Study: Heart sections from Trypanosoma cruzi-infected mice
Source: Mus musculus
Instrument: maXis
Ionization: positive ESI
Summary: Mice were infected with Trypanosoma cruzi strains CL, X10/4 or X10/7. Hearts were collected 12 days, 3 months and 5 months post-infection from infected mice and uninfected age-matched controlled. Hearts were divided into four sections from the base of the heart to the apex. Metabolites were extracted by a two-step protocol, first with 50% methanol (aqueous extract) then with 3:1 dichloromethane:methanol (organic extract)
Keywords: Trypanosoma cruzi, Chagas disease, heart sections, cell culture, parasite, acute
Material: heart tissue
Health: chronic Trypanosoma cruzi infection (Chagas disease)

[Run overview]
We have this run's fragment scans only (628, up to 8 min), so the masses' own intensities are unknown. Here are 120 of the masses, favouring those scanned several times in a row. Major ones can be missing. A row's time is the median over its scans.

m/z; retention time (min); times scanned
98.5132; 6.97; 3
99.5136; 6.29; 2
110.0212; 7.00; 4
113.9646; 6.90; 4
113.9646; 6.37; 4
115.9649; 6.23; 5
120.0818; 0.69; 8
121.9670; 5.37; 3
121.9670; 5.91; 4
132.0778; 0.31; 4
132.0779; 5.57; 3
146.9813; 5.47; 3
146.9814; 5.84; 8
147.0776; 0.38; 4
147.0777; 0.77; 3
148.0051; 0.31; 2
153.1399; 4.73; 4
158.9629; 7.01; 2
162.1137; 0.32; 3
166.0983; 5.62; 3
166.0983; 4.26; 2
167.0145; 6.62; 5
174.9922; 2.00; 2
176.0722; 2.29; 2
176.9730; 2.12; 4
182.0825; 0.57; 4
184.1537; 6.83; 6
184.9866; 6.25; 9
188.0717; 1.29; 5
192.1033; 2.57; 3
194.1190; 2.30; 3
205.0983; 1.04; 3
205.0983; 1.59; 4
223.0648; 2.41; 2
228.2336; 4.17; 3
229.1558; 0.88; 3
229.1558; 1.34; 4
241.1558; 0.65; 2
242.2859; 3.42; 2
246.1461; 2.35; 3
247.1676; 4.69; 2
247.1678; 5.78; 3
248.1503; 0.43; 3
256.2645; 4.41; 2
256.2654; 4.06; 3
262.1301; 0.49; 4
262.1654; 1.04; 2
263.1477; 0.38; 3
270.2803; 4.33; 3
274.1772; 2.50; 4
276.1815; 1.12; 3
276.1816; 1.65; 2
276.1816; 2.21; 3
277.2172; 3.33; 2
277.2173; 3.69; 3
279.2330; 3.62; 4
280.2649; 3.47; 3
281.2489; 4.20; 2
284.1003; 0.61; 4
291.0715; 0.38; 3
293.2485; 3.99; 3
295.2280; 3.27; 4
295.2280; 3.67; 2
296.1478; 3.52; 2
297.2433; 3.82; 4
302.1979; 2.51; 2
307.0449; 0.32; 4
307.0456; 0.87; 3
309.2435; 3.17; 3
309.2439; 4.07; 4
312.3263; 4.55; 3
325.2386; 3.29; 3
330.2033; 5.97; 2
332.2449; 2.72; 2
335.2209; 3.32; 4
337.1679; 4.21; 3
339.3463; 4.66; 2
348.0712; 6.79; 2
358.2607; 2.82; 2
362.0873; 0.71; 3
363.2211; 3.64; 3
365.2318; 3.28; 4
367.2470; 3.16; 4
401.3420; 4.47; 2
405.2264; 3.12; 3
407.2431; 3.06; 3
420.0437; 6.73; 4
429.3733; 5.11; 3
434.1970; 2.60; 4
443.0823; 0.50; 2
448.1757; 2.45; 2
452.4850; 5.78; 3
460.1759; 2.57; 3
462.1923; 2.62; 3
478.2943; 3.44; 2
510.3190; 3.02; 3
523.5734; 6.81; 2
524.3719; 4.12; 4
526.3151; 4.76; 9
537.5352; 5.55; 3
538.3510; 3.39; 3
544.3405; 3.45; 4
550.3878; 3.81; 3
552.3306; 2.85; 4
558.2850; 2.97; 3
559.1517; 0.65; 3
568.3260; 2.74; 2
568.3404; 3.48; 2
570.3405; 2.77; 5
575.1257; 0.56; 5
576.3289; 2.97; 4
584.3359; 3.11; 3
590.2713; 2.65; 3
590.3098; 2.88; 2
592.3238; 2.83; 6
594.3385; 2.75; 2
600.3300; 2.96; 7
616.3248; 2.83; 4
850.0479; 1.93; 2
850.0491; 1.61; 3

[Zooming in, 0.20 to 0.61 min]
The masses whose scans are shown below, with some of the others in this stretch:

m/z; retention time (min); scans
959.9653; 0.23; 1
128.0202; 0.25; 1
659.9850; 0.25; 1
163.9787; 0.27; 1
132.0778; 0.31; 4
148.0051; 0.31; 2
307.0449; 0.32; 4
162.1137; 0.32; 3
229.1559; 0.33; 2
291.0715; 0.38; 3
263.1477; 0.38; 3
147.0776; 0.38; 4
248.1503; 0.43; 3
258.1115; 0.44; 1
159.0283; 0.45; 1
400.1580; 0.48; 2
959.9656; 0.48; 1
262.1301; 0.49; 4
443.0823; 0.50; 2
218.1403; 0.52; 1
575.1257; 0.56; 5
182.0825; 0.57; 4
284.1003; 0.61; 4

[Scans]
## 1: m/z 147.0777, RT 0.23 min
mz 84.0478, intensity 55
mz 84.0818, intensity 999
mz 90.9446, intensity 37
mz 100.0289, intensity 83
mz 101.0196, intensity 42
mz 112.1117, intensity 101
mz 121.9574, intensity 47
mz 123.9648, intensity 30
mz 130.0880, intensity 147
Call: Tentative composition C5H11N2O3+. This scan alone may not settle the call.

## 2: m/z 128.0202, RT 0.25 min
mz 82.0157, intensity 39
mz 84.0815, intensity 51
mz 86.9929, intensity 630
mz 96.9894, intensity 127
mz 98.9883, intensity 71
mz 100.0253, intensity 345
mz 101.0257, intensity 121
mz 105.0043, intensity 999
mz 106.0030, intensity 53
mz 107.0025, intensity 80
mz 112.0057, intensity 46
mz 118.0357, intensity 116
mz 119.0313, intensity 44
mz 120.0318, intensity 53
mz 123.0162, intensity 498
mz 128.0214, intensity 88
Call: Neutral losses: CO to 100.0253. No formula scored well. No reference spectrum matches.

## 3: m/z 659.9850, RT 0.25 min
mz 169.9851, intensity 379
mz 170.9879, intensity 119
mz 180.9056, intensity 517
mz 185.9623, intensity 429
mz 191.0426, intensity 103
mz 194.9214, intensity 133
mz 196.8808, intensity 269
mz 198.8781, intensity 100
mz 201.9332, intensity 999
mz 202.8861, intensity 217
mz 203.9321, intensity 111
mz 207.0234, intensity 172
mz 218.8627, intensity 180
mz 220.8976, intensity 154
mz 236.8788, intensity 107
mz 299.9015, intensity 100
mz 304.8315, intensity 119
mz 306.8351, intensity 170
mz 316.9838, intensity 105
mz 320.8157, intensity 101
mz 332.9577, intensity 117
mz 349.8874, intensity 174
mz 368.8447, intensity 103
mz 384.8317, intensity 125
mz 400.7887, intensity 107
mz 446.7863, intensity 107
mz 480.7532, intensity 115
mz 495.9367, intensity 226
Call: Likely inorganic or metal-containing ion. This scan alone may not settle the call.

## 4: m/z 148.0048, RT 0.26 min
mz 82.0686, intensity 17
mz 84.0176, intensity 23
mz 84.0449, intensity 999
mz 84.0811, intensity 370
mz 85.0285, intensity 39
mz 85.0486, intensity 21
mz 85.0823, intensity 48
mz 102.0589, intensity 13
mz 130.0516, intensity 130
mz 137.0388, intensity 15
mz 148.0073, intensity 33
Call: Tentative composition C2H7NNaO3S+. Another ion of the same compound would help confirm this. Some main peaks are unassigned, so the spectrum may be mixed.

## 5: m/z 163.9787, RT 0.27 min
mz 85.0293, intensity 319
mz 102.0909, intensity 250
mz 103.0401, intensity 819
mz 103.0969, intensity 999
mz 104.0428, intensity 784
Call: No formula scored well. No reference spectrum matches.

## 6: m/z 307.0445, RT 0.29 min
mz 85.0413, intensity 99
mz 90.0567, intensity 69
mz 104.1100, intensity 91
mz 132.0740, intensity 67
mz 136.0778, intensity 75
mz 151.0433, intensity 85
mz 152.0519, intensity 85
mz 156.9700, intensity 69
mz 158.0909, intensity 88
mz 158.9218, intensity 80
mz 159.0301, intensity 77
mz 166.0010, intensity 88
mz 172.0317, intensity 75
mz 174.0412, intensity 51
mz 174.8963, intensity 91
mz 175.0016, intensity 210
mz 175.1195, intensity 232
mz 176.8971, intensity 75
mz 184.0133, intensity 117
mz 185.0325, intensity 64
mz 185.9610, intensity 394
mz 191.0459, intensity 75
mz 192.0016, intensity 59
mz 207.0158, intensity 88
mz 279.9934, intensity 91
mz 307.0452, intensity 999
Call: Neutral losses: C5H8O4 to 175.0016. Fragments with one fitting formula: 90.0567 C3H8NO2+, 85.0413 C3H5N2O+. No formula scored well. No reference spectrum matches.

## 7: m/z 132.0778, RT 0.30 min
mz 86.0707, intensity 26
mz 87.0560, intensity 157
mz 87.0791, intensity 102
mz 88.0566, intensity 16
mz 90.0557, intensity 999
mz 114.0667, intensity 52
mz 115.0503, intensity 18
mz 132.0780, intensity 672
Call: Neutral losses: CH3NO to 87.0560. Ranked ion formulas (unconfirmed): C4H10N3O2+ 0.72. Top candidate: [M+H]+ of C4H9N3O2. Under C4H10N3O2+: fragments: 114.0667 C4H8N3O+, 90.0557 C3H8NO2+, 87.0560 C3H7N2O+. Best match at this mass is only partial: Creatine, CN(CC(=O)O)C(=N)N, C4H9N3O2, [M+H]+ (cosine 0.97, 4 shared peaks).

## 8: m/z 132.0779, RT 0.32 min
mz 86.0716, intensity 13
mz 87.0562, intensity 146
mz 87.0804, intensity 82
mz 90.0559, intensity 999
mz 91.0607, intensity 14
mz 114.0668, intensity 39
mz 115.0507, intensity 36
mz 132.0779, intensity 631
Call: Neutral losses: CH3NO to 87.0562. Ranked ion formulas (unconfirmed): C4H10N3O2+ 0.70. Top candidate: [M+H]+ of C4H9N3O2. Under C4H10N3O2+: peaks explained: 90.0559 C3H8NO2+, 87.0562 C3H7N2O+. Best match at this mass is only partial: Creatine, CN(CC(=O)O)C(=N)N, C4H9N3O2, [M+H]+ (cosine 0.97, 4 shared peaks).

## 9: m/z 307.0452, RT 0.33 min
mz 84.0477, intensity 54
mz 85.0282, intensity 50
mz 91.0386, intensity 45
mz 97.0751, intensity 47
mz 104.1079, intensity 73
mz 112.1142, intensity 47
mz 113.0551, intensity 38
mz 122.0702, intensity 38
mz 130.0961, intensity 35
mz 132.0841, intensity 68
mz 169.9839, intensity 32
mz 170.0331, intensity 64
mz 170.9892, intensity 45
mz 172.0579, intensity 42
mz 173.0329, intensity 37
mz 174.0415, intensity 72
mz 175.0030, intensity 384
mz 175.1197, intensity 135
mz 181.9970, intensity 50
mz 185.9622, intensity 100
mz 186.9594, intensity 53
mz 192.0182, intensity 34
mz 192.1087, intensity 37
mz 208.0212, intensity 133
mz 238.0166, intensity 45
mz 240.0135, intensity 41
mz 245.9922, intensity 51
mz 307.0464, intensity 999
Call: Neutral losses: C5H8O4 to 175.0030. Fragments with one fitting formula: 104.1079 C5H14NO+, 91.0386 C3H7O3+. No formula scored well. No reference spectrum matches.

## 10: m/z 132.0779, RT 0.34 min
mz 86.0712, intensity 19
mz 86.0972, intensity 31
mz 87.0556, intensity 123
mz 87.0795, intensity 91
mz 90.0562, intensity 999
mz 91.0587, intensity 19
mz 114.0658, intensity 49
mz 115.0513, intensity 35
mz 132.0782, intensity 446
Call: Ranked ion formulas (unconfirmed): C4H10N3O2+ 0.70. Top candidate: [M+H]+ of C4H9N3O2. Under C4H10N3O2+: peaks explained: 114.0658 C4H8N3O+, 90.0562 C3H8NO2+, 87.0556 C3H7N2O+. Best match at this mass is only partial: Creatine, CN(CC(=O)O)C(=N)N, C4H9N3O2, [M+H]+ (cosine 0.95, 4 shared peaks).

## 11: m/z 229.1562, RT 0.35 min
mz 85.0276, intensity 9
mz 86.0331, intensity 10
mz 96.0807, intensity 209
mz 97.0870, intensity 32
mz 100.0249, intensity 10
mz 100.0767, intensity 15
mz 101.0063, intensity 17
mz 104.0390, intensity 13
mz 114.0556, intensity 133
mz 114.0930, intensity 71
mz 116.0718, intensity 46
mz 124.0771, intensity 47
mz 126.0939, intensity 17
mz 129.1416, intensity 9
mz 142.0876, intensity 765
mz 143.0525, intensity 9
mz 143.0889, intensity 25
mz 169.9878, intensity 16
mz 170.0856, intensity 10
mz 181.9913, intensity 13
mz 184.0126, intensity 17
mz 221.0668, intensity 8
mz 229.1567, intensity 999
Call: Tentatively Tmap, CC(C(=O)N1CCCC1C(=O)[O-])[N+](C)(C)C (C11H21N2O3, [M]+).
Peak assignments: m/z 229.1567 C11H21N2O3+ (precursor); m/z 142.0876 C7H12NO2+ (C4H9NO lost); m/z 124.0771 C7H10NO+ (C4H11NO2 lost); m/z 116.0718 C5H10NO2+ (C6H11NO lost); m/z 114.0930 C6H12NO+ (C5H9NO2 lost); m/z 114.0556 C5H8NO2+ (C6H13NO lost); m/z 96.0807 C6H10N+ (C5H11NO3 lost)
Candidates, with the chance of each: 0.69 Tmap, CC(C(=O)N1CCCC1C(=O)[O-])[N+](C)(C)C as [M]+; 0.03 C[N+](C)(C)CCC(=O)N1CCCC1C(=O)O as [M]+ (in silico); 0.28 not listed

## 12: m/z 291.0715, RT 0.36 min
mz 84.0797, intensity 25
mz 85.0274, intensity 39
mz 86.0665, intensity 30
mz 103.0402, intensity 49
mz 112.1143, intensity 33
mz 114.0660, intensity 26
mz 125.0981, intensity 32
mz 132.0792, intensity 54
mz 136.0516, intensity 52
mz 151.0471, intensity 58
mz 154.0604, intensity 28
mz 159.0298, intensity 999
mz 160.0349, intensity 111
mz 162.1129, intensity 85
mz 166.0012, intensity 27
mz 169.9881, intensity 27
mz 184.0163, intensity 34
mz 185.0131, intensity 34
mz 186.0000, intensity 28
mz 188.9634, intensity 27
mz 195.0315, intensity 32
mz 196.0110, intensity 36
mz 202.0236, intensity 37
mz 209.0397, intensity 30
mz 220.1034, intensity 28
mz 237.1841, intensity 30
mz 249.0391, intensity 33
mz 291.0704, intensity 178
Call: Tentatively Inosine, O=c1nc[nH]c2c1ncn2C1OC(CO)C(O)C1O (C10H12N4O5, [M+Na]+). This scan alone may not settle the call.
Peak assignments: m/z 291.0704 C10H12N4NaO5+ (precursor); m/z 136.0516 C6H6N3O+ (C4H6NNaO4 lost); m/z 132.0792 C7H11NNa+ (C3HN3O5 lost); m/z 103.0402 C4H7O3+ (C6H5N4NaO2 lost)
Candidates for C10H12N4O5 [M+Na]+, with the chance of each: 0.66 Inosine, O=c1nc[nH]c2c1ncn2C1OC(CO)C(O)C1O; 0.03 Allopurinol riboside, OCC1OC(n2ncc3c(O)ncnc32)C(O)C1O; 0.31 not listed

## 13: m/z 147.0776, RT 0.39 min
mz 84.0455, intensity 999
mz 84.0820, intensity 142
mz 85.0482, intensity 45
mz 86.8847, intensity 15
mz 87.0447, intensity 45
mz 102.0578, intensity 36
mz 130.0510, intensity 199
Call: Likely Glutamine, NC(=O)CCC(N)C(=O)O (C5H10N2O3, [M+H]+).
Peak assignments: m/z 130.0510 C5H8NO3+ (NH3 lost); m/z 87.0447 C4H7O2+ (CH4N2O lost); m/z 84.0455 C4H6NO+ (CH5NO2 lost)
Candidates for C5H10N2O3 [M+H]+, with the chance of each: 0.90 Glutamine, NC(=O)CCC(N)C(=O)O; 0.10 not listed

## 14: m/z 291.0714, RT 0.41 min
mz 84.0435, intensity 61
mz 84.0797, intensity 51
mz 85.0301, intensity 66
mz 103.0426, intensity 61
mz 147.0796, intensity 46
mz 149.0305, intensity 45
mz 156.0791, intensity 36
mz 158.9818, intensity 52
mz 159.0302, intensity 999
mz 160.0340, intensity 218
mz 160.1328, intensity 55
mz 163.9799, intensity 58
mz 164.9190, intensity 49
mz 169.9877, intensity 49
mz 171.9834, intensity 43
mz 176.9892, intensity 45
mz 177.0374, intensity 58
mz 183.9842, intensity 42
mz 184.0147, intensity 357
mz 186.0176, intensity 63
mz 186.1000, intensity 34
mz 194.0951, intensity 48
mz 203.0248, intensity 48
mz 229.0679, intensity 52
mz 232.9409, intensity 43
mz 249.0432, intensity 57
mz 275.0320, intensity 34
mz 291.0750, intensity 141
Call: Tentatively Inosine, O=c1nc[nH]c2c1ncn2C1OC(CO)C(O)C1O (C10H12N4O5, [M+Na]+). Likely class: Purine nucleosides. This scan alone may not settle the call.
Peak assignments: m/z 291.0750 C10H12N4NaO5+ (precursor); m/z 194.0951 C9H12N3O2+ (CNNaO3 lost); m/z 147.0796 C8H12NaO+ (C2N4O4 lost); m/z 85.0301 C4H5O2+
Candidates for C10H12N4O5 [M+Na]+, with the chance of each: 0.69 Inosine, O=c1nc[nH]c2c1ncn2C1OC(CO)C(O)C1O; 0.04 Allopurinol riboside, OCC1OC(n2ncc3c(O)ncnc32)C(O)C1O; 0.27 not listed

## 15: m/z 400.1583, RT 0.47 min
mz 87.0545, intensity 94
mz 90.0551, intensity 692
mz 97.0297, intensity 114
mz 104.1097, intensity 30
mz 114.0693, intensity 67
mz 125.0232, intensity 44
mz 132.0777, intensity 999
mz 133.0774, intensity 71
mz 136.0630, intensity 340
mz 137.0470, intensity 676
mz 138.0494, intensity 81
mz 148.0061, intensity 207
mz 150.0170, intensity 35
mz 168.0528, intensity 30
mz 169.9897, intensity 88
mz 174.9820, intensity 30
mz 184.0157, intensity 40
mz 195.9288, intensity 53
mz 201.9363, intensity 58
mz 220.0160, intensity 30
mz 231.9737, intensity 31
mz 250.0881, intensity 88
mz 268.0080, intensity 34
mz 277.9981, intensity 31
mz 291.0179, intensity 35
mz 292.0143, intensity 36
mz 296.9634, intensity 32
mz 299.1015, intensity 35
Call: Fragments with one fitting formula: 97.0297 C5H5O2+, 90.0551 C3H8NO2+. No formula scored well. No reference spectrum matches.

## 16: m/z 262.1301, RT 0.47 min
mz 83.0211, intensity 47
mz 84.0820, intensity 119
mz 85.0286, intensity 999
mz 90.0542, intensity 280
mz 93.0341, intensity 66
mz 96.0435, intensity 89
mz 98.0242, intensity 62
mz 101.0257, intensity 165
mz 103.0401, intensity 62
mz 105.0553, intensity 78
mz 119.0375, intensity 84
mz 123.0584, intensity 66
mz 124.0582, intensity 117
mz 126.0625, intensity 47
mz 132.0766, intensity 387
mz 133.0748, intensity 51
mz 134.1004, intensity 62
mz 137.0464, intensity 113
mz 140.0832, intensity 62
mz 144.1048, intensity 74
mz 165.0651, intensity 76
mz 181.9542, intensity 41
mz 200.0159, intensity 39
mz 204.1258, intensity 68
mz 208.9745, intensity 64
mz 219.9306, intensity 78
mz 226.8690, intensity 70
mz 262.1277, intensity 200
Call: Tentative composition C11H20NO6+. This scan alone may not settle the call.
Peak assignments: m/z 262.1277 C11H20NO6+ (precursor); m/z 204.1258 C9H18NO4+ (C2H2O2 lost); m/z 137.0464 C4H9O5+ (C7H11NO lost); m/z 105.0553 C4H9O3+ (C7H11NO3 lost); m/z 103.0401 C4H7O3+ (C7H13NO3 lost); m/z 98.0242 C4H4NO2+ (C7H16O4 lost); m/z 93.0341 C6H5O+; m/z 85.0286 C4H5O2+ (C7H15NO4 lost); m/z 84.0820 C5H10N+ (C6H10O6 lost)

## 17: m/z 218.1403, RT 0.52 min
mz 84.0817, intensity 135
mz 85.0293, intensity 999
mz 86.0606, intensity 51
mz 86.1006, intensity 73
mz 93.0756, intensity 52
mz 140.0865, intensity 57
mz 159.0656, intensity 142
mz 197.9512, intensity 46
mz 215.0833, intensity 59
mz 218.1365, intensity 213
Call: Fragments with one fitting formula: 86.0606 C4H8NO+, 85.0293 C4H5O2+, 84.0817 C5H10N+. Ranked ion formulas (unconfirmed): C10H20NO4+ 0.32. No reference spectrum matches.

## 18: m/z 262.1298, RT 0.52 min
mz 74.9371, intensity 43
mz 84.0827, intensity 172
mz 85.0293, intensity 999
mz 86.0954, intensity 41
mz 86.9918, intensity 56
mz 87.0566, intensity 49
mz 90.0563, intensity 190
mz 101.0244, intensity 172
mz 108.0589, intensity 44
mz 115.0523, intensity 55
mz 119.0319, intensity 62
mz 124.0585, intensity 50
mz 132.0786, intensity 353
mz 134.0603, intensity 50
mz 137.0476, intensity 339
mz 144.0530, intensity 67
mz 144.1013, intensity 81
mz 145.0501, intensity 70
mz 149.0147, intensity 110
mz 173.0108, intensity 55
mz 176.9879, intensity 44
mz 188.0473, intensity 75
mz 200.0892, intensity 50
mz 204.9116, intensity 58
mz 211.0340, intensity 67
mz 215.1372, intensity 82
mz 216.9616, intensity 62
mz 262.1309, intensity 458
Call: Tentative composition C11H20NO6+.
Peak assignments: m/z 262.1309 C11H20NO6+ (precursor); m/z 145.0501 C6H9O4+ (C5H11NO2 lost); m/z 137.0476 C7H7NO2+•; m/z 134.0603 C8H8NO+; m/z 101.0244 C4H5O3+ (C7H15NO3 lost); m/z 90.0563 C3H8NO2+ (C8H12O4 lost); m/z 85.0293 C4H5O2+ (C7H15NO4 lost)

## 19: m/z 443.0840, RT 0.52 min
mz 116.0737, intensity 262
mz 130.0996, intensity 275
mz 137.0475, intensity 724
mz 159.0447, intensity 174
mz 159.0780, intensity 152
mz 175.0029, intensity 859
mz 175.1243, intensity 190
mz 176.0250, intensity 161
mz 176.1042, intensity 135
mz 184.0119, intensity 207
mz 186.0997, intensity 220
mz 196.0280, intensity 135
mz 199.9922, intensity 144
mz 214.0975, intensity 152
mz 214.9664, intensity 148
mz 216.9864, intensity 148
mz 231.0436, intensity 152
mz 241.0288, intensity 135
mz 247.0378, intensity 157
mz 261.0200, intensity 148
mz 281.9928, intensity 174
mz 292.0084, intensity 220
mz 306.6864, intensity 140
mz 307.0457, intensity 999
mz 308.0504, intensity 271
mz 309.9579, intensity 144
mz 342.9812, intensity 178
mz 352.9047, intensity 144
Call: No formula scored well. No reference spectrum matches.

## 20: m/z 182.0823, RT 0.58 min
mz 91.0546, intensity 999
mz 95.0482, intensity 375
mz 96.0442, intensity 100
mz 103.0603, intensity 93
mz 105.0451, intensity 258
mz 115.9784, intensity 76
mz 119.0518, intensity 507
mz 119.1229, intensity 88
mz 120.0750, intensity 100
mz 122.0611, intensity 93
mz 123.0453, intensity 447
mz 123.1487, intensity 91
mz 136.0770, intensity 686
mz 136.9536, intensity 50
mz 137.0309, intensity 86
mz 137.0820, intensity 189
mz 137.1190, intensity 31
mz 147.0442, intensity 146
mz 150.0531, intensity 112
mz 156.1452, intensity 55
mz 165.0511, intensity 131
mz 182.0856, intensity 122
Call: Likely Tyrosine, NC(Cc1ccc(O)cc1)C(=O)O (C9H11NO3, [M+H]+). This scan alone may not settle the call.
Peak assignments: m/z 147.0442 C9H7O2+ (H2O + NH3 lost); m/z 136.0770 C8H10NO+ tyrosine immonium; m/z 123.0453 C7H7O2+ (C2H5NO lost); m/z 122.0611 C7H8NO+ (C2H4O2 lost); m/z 96.0442 C5H6NO+ (C4H6O2 lost); m/z 91.0546 C7H7+ benzyl/tropylium
Candidates for C9H11NO3 [M+H]+, with the chance of each: 0.83 Tyrosine, NC(Cc1ccc(O)cc1)C(=O)O; 0.17 not listed

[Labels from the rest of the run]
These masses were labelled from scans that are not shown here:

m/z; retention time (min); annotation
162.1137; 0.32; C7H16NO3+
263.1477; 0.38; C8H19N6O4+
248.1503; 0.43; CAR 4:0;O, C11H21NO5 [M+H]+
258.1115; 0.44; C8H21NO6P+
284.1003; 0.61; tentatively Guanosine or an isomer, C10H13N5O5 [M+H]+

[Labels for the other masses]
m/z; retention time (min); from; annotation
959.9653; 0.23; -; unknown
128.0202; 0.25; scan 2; unknown
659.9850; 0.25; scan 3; probably an inorganic or metal-containing ion
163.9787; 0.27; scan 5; unknown
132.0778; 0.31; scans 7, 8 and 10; unknown
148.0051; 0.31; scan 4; tentatively C2H7NNaO3S+ (the spectrum may be mixed)
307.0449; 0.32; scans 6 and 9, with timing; probably [M+K]+ of the molecule that gives 291.0715 (tentatively Inosine)
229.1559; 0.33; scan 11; tentatively Tmap, C11H21N2O3 [M]+
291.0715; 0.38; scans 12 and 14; tentatively Inosine, C10H12N4O5 [M+Na]+
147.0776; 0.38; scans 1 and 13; likely Glutamine, C5H10N2O3 [M+H]+
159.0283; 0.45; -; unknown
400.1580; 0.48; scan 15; unknown
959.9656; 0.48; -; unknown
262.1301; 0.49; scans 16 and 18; tentatively C11H20NO6+
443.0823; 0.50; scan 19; unknown
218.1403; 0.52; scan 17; unknown
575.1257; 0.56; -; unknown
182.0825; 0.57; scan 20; likely Tyrosine, C9H11NO3 [M+H]+

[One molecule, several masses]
- At 0.38 min, 2 masses probably come from one molecule, tentatively Inosine (C10H12N4O5): 291.0715 [M+Na]+ and 307.0449 [M+K]+.